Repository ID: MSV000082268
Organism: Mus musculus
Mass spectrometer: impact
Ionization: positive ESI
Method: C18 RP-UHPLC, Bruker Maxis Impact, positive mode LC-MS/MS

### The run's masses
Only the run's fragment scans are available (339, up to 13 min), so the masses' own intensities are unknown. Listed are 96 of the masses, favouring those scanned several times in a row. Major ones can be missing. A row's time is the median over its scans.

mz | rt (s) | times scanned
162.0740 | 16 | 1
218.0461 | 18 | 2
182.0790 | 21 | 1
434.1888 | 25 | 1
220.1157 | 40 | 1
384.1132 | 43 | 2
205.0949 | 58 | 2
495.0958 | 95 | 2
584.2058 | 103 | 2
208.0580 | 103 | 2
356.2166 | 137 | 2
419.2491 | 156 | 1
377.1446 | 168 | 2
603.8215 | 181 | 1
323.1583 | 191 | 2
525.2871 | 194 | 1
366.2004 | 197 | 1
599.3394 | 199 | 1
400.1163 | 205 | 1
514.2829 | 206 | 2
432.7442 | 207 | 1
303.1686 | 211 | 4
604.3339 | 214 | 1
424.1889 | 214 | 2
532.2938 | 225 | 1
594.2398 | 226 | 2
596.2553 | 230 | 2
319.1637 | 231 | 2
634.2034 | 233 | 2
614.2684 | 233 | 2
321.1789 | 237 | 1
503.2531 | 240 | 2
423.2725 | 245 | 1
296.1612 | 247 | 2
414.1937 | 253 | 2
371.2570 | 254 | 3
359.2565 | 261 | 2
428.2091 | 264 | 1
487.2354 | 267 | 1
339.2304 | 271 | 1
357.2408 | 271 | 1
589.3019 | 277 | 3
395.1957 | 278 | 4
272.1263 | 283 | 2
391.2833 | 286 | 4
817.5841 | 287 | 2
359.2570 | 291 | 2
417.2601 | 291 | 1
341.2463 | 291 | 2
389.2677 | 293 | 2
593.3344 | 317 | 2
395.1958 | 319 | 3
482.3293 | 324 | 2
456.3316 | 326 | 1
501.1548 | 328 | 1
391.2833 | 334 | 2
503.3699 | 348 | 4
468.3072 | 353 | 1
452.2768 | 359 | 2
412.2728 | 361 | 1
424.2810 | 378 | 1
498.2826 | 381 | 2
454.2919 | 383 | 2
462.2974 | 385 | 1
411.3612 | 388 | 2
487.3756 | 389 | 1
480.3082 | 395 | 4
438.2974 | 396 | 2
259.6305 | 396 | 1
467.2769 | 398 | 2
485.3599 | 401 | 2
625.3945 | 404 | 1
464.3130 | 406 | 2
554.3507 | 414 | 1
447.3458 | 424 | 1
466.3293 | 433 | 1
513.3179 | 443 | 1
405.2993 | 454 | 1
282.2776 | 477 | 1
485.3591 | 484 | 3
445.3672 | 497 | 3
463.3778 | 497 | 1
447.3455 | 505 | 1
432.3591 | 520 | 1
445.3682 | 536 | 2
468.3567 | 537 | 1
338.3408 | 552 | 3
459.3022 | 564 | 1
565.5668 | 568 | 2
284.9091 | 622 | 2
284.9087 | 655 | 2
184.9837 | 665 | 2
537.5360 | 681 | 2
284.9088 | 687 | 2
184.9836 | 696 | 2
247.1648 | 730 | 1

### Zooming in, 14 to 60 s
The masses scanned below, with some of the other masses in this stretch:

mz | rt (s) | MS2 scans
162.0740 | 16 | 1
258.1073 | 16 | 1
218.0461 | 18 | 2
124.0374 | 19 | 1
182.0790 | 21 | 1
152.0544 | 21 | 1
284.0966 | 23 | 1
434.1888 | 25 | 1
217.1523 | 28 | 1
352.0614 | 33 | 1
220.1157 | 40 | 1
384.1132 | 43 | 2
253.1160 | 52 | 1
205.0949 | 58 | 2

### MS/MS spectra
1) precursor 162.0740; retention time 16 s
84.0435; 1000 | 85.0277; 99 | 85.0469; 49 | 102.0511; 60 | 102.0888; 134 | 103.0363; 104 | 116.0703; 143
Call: Ion formula probably C6H12NO4+. Estimated probability 0.72.
Peak assignments: 116.0703 = C5H10NO2+ loss of CH2O2; 85.0277 = C4H5O2+ loss of C2H7NO2; 84.0435 = C4H6NO+ loss of C2H6O3

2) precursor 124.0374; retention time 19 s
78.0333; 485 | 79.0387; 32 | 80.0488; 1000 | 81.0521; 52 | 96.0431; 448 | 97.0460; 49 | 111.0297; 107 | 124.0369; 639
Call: Low-mass fragments fit 80.0488 C5H6N+, 78.0333 C5H4N+.

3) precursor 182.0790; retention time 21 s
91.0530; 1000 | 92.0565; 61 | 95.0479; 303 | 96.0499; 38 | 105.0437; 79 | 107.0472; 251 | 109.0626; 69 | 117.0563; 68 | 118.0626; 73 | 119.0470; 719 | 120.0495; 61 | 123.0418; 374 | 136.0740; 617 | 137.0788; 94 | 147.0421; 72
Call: Losses from the precursor: C2H5NO2 to 107.0472. Low-mass fragments fit 105.0437 C6H5N2+, 91.0530 C7H7+. Often a marker: 91.0530 (benzyl or tropylium); isomers are possible.

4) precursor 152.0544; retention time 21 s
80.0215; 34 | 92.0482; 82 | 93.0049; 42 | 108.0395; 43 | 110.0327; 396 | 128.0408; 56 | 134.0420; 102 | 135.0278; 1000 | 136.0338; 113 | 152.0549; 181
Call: Losses from the precursor: NH3 to 135.0278, H2O to 134.0420. Low-mass fragments fit 110.0327 C4H4N3O+.

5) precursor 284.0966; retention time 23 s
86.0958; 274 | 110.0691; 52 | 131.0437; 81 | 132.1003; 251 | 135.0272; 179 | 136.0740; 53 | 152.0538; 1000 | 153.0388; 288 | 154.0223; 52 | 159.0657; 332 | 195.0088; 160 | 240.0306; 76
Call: C10H14N5O5+; most likely C10H13N5O5 as [M+H]+. No structure assigned. Estimated probability 0.83. Likely class: Purine nucleosides. This scan alone may not settle the call.
Peak assignments: 159.0657 = C8H7N4+; 154.0223 = C5H4N3O3+; 153.0388 = C5H5N4O2+; 152.0538 = C4H10NO5+; 136.0740 = C8H10NO+; 135.0272 = C4H7O5+; 131.0437 = C4H7N2O3+; 110.0691 = C5H8N3+
Possible structures for C10H13N5O5 [M+H]+ (probability): Guanosine, Nc1nc2c(ncn2C2OC(CO)C(O)C2O)c(=O)[nH]1 (0.35); none of these (0.65)

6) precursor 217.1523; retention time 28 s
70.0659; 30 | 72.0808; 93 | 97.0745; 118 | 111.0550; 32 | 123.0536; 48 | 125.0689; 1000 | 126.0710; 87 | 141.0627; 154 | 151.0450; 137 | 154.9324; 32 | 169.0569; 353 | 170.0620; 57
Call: Low-mass fragments fit 97.0745 C5H9N2+.

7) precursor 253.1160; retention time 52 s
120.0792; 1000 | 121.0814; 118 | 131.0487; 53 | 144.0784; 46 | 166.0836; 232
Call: Tentatively Ser-phe, NC(CO)C(=O)NC(Cc1ccccc1)C(=O)O or a related isomer (C12H16N2O4, [M+H]+). Estimated probability 0.68. Likely class: Carboxylic acids and derivatives.
Peak assignments: 166.0836 = C9H12NO2+ loss of C3H5NO2; 144.0784 = C10H10N+; 131.0487 = C9H7O+; 120.0792 = C8H10N+

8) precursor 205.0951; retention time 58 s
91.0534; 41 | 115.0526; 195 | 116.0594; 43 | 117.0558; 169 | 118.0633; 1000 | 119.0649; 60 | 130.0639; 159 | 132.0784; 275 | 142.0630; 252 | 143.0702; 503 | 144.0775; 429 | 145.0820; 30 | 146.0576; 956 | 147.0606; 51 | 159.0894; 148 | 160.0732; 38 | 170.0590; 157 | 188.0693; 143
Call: [M+H]+ of C11H12N2O2, probably Tryptophan, NC(Cc1c[nH]c2ccccc12)C(=O)O. Estimated probability 0.72. Likely class: Indoles and derivatives.
Peak assignments: 188.0693 = C11H10NO2+ loss of NH3; 170.0590 = C11H8NO+ loss of H2O + NH3; 159.0894 = C10H11N2+ tryptophan immonium; 146.0576 = C9H8NO+ loss of C2H5NO; 142.0630 = C10H8N+ loss of CH5NO2; 132.0784 = C9H10N+ (piece *Cc1c[nH]c2ccccc12); 130.0639 = C9H8N+ indolylmethyl (quinolinium); 118.0633 = C8H8N+ (piece *c1c[nH]c2ccccc12); 117.0558 = C8H7N+•; 115.0526 = C9H7+ loss of C2H6N2O2; 91.0534 = C7H7+
Possible structures for C11H12N2O2 [M+H]+ (probability): Tryptophan, NC(Cc1c[nH]c2ccccc12)C(=O)O (0.72); none of these (0.28)

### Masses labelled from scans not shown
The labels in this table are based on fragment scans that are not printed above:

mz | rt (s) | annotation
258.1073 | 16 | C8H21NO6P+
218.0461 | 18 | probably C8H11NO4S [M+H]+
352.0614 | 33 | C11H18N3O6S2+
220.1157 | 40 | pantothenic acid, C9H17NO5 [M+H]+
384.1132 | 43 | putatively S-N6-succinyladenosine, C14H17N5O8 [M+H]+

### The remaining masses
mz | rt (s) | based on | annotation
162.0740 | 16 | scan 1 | tentatively C6H12NO4+
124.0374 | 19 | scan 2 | unassigned
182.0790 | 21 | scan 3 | unassigned
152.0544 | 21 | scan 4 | unassigned
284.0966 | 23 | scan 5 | probably C10H13N5O5 [M+H]+
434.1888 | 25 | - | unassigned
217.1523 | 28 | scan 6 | unassigned
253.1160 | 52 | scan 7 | tentatively Ser-phe or an isomer, C12H16N2O4 [M+H]+
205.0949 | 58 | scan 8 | likely Tryptophan, C11H12N2O2 [M+H]+